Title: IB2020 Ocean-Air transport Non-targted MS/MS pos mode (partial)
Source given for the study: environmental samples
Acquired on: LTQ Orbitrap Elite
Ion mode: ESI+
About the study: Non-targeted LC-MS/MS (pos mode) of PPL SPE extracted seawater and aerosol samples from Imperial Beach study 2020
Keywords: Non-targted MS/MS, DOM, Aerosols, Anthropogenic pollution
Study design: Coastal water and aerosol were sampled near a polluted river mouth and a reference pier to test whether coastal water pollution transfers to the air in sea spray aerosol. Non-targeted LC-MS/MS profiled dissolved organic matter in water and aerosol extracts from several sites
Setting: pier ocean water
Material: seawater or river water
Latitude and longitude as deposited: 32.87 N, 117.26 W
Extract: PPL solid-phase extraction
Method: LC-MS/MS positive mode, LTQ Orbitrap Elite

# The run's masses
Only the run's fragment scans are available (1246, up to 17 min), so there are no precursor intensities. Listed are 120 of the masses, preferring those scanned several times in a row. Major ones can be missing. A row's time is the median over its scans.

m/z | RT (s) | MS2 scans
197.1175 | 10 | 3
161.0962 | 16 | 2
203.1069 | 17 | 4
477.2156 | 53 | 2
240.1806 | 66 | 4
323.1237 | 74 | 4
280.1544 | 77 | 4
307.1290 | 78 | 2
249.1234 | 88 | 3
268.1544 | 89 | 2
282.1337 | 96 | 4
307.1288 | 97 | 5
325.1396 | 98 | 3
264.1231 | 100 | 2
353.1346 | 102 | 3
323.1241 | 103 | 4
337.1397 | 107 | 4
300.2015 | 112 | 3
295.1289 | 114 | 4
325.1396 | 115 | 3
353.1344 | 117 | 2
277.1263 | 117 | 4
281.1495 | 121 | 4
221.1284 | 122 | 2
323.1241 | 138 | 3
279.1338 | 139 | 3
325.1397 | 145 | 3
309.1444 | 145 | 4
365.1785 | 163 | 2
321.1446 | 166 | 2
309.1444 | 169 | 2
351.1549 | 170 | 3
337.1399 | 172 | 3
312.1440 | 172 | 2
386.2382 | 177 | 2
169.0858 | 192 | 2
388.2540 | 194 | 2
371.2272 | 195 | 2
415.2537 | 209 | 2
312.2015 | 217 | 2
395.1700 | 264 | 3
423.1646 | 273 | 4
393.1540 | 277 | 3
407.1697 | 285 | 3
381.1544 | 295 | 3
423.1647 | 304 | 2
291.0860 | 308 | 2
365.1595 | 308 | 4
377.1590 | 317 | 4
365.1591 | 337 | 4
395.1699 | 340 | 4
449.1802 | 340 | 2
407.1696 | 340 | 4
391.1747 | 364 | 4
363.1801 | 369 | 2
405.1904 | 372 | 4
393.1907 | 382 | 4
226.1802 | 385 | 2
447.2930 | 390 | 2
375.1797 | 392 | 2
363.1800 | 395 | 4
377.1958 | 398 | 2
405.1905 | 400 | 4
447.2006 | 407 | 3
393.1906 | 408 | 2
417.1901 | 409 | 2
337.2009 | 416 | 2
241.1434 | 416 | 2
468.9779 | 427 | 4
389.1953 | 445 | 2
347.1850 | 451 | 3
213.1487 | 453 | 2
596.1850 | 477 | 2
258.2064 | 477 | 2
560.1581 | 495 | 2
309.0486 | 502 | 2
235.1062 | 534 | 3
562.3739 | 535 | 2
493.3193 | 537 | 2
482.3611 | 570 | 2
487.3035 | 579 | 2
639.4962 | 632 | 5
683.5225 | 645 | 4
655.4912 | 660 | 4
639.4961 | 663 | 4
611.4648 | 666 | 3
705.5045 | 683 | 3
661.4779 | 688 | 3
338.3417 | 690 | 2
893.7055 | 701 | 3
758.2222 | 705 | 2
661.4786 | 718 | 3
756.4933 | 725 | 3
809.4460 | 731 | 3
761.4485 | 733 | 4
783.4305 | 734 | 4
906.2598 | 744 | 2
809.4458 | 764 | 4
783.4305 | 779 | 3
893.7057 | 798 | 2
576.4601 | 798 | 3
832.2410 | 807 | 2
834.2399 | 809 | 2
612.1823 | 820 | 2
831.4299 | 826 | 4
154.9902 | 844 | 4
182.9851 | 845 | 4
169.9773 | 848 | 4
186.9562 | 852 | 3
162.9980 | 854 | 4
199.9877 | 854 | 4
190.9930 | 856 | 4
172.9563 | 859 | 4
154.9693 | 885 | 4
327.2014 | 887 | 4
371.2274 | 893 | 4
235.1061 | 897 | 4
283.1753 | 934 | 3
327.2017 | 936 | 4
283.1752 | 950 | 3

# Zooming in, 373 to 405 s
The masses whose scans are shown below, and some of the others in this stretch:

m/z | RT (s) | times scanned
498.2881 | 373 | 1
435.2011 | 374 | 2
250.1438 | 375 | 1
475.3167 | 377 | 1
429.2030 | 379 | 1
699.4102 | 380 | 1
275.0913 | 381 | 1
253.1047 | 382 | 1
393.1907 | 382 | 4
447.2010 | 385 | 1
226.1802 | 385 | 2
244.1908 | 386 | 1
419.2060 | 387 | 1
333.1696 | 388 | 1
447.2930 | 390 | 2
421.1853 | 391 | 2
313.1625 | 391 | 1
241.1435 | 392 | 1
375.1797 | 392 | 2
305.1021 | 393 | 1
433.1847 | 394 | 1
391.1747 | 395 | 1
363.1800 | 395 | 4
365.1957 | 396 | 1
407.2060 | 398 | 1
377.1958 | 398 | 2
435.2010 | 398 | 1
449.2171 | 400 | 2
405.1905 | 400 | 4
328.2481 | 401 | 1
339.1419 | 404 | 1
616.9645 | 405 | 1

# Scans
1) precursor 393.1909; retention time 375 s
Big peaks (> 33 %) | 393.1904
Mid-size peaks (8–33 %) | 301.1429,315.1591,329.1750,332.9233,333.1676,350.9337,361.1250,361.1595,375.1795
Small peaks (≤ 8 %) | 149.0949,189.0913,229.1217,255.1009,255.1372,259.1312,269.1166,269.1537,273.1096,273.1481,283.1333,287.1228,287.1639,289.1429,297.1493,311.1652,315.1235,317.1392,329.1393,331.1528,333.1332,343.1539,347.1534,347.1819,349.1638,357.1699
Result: Ion formula probably C21H29O7+.

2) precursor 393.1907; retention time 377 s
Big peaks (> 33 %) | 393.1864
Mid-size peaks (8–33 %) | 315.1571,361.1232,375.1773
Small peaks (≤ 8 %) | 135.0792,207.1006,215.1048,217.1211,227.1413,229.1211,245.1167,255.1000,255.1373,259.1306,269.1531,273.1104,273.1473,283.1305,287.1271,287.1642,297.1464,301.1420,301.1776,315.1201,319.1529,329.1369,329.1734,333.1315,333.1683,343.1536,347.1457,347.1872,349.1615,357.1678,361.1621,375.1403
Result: Losses from the precursor: CH4O to 361.1621, 2 H2O to 357.1678, C2H4O2 to 333.1683, CH2O2 + H2O to 329.1734.

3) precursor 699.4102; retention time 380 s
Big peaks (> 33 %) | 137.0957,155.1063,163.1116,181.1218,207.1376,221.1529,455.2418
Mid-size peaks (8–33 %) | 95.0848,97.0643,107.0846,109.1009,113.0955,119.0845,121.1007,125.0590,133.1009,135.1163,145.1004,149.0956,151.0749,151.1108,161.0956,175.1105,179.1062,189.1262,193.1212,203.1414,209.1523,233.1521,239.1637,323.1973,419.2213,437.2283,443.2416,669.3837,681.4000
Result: Ion formula probably C40H59O10+.
Assigned peaks: 95.0848: C7H11+ | 97.0643: C6H9O+ | 107.0846: C8H11+ | 109.1009: C8H13+ | 113.0955: C7H13O+ | 119.0845: C9H11+ | 121.1007: C9H13+ | 125.0590: C7H9O2+ | 133.1009: C10H13+ | 135.1163: C10H15+ | 137.0957: C9H13O+ | 145.1004: C11H13+ | 149.0956: C10H13O+ | 151.0749: C9H11O2+ | 151.1108: C10H15O+ | 155.1063: C9H15O2+ | 161.0956: C11H13O+ | 163.1116: C11H15O+ | 175.1105: C12H15O+ | 179.1062: C11H15O2+ | 181.1218: C11H17O2+ | 189.1262: C13H17O+ | 193.1212: C12H17O2+ | 203.1414: C14H19O+ | 207.1376: C13H19O2+ | 209.1523: C13H21O2+ | 221.1529: C14H21O2+ | 233.1521: C15H21O2+ | 239.1637: C14H23O3+ | 419.2213: C27H31O4+ | 443.2416: C26H35O6+ | 455.2418: C27H35O6+

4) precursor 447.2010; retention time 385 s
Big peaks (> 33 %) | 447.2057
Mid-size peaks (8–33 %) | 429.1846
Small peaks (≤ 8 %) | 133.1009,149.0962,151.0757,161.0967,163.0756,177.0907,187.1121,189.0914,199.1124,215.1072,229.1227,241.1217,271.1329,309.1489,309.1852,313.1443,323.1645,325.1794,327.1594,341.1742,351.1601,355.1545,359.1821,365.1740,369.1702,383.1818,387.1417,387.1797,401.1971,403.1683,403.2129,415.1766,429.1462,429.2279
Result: Composition C24H31O8+; not identified further.

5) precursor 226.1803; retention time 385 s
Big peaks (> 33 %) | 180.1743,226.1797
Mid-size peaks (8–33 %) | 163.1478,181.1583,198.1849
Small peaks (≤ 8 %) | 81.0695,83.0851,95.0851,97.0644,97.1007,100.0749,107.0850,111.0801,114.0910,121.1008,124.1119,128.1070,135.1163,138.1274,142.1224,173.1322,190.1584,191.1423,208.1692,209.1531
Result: Composition C13H24NO2+; not identified further.
Assigned peaks: 81.0695: C6H9+ | 83.0851: C6H11+ | 95.0851: C7H11+ | 97.0644: C6H9O+ | 97.1007: C7H13+ | 100.0749: C5H10NO+ | 107.0850: C8H11+ | 111.0801: C7H11O+ | 114.0910: C6H12NO+ | 121.1008: C9H13+ | 124.1119: C8H14N+ | 128.1070: C7H14NO+ (loss of C6H10O) | 135.1163: C10H15+ (loss of C3H9NO2) | 138.1274: C9H16N+ (loss of C4H8O2) | 163.1478: C12H19+ (loss of CH5NO2) | 173.1322: C13H17+ (loss of 2 H2O + NH3) | 180.1743: C12H22N+ (loss of CH2O2) | 181.1583: C12H21O+ (loss of CH3NO) | 190.1584: C13H20N+ (loss of 2 H2O) | 191.1423: C13H19O+ (loss of H2O + NH3) | 198.1849: C12H24NO+ (loss of CO) | 208.1692: C13H22NO+ (loss of H2O) | 209.1531: C13H21O2+ (loss of NH3) | 226.1797: C13H24NO2+ precursor

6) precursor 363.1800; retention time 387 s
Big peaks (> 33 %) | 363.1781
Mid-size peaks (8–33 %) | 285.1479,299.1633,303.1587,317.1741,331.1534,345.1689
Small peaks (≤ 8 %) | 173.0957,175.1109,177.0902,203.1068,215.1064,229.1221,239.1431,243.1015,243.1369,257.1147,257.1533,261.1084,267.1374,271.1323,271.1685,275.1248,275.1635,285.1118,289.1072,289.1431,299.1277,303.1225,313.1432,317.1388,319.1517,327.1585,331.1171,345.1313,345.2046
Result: Likely formula C20H26O6 ([M+H]+, ion C20H27O6+).
Assigned peaks: 173.0957: C12H13O+ | 175.1109: C12H15O+ | 177.0902: C11H13O2+ | 203.1068: C13H15O2+ | 215.1064: C14H15O2+ | 229.1221: C15H17O2+ | 239.1431: C17H19O+ | 243.1015: C15H15O3+ | 243.1369: C16H19O2+ | 257.1533: C17H21O2+ | 267.1374: C18H19O2+ | 271.1323: C17H19O3+ (loss of C3H8O3) | 271.1685: C18H23O2+ (loss of C2H4O4) | 275.1635: C17H23O3+ (loss of C3H4O3) | 285.1118: C17H17O4+ | 285.1479: C18H21O3+ (loss of C2H6O3) | 289.1431: C17H21O4+ (loss of C3H6O2) | 299.1633: C19H23O3+ (loss of CH2O2 + H2O) | 303.1225: C17H19O5+ (loss of C3H8O) | 303.1587: C18H23O4+ (loss of C2H4O2) | 313.1432: C19H21O4+ | 317.1741: C19H25O4+ (loss of CH2O2) | 327.1585: C20H23O4+ (loss of 2 H2O) | 331.1534: C19H23O5+ (loss of CH4O) | 345.1689: C20H25O5+ (loss of H2O) | 363.1781: C20H27O6+ precursor

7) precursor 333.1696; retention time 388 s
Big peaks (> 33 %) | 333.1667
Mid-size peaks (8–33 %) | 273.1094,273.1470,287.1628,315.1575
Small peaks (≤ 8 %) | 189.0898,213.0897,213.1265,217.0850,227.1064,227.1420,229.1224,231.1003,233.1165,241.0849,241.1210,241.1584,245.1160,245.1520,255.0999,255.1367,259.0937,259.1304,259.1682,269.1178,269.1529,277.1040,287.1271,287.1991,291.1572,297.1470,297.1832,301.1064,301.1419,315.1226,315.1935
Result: Composition C19H25O5+; not identified further.
Assigned peaks: 189.0898: C12H13O2+ | 213.0897: C14H13O2+ | 213.1265: C15H17O+ | 217.0850: C13H13O3+ | 227.1064: C15H15O2+ | 227.1420: C16H19O+ | 229.1224: C15H17O2+ | 231.1003: C14H15O3+ | 233.1165: C14H17O3+ | 241.1210: C16H17O2+ (loss of C3H8O3) | 241.1584: C17H21O+ (loss of C2H4O4) | 245.1160: C15H17O3+ (loss of C4H8O2) | 245.1520: C16H21O2+ (loss of C3H4O3) | 255.0999: C16H15O3+ | 255.1367: C17H19O2+ (loss of C2H6O3) | 259.1682: C17H23O2+ (loss of C2H2O3) | 269.1529: C18H21O2+ (loss of CH2O2 + H2O) | 273.1470: C17H21O3+ (loss of C2H4O2) | 287.1271: C17H19O4+ (loss of C2H6O) | 287.1628: C18H23O3+ (loss of CH2O2) | 291.1572: C17H23O4+ (loss of C2H2O) | 297.1470: C19H21O3+ (loss of 2 H2O) | 301.1419: C18H21O4+ (loss of CH4O) | 315.1575: C19H23O4+ (loss of H2O) | 333.1667: C19H25O5+ precursor

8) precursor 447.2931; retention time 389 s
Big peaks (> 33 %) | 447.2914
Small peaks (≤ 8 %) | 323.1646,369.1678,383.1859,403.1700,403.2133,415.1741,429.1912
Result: Ion formula probably C21H44NaO8+. Another ion of the same compound would help confirm this.

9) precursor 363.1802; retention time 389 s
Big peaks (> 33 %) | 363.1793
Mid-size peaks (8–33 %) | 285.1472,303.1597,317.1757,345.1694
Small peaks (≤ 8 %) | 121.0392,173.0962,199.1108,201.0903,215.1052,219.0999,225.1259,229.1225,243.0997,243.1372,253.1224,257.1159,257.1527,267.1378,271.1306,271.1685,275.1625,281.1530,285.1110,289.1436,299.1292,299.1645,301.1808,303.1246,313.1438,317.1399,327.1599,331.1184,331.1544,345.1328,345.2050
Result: Likely formula C20H26O6 ([M+H]+, ion C20H27O6+).

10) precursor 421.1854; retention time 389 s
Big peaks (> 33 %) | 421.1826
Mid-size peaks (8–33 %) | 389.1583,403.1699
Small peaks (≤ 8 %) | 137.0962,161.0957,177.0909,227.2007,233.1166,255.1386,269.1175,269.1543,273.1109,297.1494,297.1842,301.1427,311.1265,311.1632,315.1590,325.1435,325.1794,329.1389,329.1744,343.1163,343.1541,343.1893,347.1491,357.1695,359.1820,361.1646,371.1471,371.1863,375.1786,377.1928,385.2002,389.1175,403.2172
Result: Likely formula C22H28O8 ([M+H]+, ion C22H29O8+).

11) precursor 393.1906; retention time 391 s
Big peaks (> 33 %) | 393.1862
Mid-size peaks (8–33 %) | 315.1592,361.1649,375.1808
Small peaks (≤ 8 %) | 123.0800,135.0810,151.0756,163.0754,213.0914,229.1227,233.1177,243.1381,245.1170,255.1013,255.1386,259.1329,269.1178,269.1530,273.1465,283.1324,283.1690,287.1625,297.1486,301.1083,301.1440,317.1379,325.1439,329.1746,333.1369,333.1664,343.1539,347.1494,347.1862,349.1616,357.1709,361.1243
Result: Low-mass fragments fit 123.0800 C8H11O+.

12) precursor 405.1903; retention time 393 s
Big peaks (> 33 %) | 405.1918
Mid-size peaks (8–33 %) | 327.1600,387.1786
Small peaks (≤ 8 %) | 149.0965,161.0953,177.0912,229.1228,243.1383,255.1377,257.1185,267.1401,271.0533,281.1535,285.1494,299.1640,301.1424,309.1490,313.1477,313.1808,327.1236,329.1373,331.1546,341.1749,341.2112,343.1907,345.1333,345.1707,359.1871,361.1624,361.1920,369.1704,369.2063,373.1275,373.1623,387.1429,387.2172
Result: Losses from the precursor: H2O to 387.1786, CH4O to 373.1623.

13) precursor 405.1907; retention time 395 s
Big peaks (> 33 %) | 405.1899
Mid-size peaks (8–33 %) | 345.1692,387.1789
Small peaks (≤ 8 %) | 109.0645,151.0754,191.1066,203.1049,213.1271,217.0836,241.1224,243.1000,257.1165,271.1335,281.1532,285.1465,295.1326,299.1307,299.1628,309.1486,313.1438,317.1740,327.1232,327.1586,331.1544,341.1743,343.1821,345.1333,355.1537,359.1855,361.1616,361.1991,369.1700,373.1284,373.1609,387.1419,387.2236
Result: Likely formula C22H28O7 ([M+H]+, ion C22H29O7+). Class: Prenol lipids.
Candidates for C22H28O7 [M+H]+, with the chance of each: COC1=CC(C)C2CC3OC(=O)C(O)C4C(C)=C(OC)C(=O)C(C2(C)C1=O)C34C, p=0.04 | COC1=CC(C)C2CC3OC(=O)CC4(O)C(C)=C(OC)C(=O)C(C2(C)C1=O)C34C, p=0.04 | COC1=CC(C)C2CC3OC(=O)CC4C(CO)=C(OC)C(=O)C(C2(C)C1=O)C34C, p=0.04 | something else, p=0.88
Assigned peaks: 109.0645: C7H9O+ | 151.0754: C9H11O2+ | 191.1066: C12H15O2+ | 213.1271: C15H17O+ | 241.1224: C16H17O2+ | 243.1000: C15H15O3+ | 257.1165: C16H17O3+ | 281.1532: C19H21O2+ | 285.1465: C18H21O3+ | 295.1326: C19H19O3+ | 299.1628: C19H23O3+ | 317.1740: C19H25O4+ (loss of C3H4O3) | 327.1586: C20H23O4+ (loss of C2H6O3) | 341.1743: C21H25O4+ (loss of CH2O2 + H2O) | 345.1692: C20H25O5+ (loss of C2H4O2) | 355.1537: C21H23O5+ | 361.1991: C21H29O5+ (loss of CO2) | 387.1789: C22H27O6+ (loss of H2O) | 405.1899: C22H29O7+ precursor

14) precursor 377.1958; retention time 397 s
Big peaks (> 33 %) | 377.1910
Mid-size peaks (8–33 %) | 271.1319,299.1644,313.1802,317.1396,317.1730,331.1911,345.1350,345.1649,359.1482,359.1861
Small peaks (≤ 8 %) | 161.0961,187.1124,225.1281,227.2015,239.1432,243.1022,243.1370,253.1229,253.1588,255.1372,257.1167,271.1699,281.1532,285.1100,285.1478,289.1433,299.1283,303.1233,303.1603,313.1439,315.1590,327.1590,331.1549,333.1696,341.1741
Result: Losses from the precursor: 2 H2O to 341.1741, C2H4O2 to 317.1730.

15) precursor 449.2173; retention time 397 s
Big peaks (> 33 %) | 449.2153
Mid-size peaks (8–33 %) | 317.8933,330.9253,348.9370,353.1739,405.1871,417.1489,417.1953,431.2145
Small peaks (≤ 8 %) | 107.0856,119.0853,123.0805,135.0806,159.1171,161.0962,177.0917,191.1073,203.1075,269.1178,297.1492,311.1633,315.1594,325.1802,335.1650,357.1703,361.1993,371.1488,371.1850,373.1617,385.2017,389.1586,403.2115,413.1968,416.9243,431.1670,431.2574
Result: Ion formula probably C24H33O8+.

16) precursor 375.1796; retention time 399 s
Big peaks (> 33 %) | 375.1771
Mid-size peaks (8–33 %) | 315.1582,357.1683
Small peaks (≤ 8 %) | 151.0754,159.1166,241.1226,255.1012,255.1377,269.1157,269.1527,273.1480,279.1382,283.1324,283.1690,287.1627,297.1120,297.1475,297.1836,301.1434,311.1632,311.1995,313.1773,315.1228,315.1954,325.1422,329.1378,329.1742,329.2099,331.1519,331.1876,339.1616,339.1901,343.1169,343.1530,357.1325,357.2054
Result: Composition C21H27O6+; not identified further.
Assigned peaks: 151.0754: C9H11O2+ | 159.1166: C12H15+ | 255.1012: C16H15O3+ | 255.1377: C17H19O2+ | 269.1157: C17H17O3+ | 269.1527: C18H21O2+ | 273.1480: C17H21O3+ | 283.1324: C18H19O3+ (loss of C3H8O3) | 283.1690: C19H23O2+ (loss of C2H4O4) | 287.1627: C18H23O3+ (loss of C3H4O3) | 297.1120: C18H17O4+ | 297.1475: C19H21O3+ (loss of C2H6O3) | 297.1836: C20H25O2+ (loss of CH2O4) | 311.1632: C20H23O3+ (loss of CH2O2 + H2O) | 315.1582: C19H23O4+ (loss of C2H4O2) | 325.1422: C20H21O4+ | 329.1378: C19H21O5+ (loss of C2H6O) | 329.1742: C20H25O4+ (loss of CH2O2) | 331.1519: C19H23O5+ (loss of C2H4O) | 343.1530: C20H23O5+ (loss of CH4O) | 357.1683: C21H25O5+ (loss of H2O) | 375.1771: C21H27O6+ precursor

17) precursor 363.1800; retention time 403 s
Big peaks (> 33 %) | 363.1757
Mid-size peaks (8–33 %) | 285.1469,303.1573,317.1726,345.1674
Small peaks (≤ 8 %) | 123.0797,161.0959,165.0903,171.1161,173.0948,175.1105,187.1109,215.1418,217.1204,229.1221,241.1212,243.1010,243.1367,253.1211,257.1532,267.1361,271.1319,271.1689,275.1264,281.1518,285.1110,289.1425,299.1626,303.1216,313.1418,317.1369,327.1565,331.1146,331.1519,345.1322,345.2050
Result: Losses from the precursor: H2O to 345.1674, CH2O2 to 317.1726, C2H4O2 to 303.1573, CH2O2 + H2O to 299.1626. Low-mass fragments fit 171.1161 C13H15+, 165.0903 C10H13O2+, 123.0797 C8H11O+.

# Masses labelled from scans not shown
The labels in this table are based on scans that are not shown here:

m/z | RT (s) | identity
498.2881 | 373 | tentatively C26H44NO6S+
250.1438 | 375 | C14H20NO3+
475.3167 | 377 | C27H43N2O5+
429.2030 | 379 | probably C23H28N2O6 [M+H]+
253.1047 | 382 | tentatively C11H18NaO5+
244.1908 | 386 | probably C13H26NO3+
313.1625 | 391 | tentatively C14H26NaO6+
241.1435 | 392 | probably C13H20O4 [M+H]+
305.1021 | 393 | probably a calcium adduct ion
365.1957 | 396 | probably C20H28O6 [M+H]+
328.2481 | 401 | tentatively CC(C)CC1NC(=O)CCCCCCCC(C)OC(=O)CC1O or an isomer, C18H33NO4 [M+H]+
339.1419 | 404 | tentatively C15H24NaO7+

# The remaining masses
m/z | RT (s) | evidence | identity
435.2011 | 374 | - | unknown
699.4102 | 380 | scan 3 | tentatively C40H59O10+
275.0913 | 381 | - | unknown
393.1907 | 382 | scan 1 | tentatively C21H29O7+
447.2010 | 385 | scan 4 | probably C24H31O8+
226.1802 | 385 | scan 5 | C13H24NO2+
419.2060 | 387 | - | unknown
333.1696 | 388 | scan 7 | C19H25O5+
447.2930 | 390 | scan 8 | tentatively C21H44NaO8+
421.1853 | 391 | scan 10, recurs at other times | probably C22H28O8 [M+H]+ (perhaps background, or a peak's tail)
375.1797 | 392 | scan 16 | C21H27O6+
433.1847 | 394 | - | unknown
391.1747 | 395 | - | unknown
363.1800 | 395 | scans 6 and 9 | probably C20H26O6 [M+H]+
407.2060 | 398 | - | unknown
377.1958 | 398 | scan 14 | unknown
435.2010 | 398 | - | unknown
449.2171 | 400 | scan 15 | tentatively C24H33O8+
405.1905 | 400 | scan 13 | probably C22H28O7 [M+H]+
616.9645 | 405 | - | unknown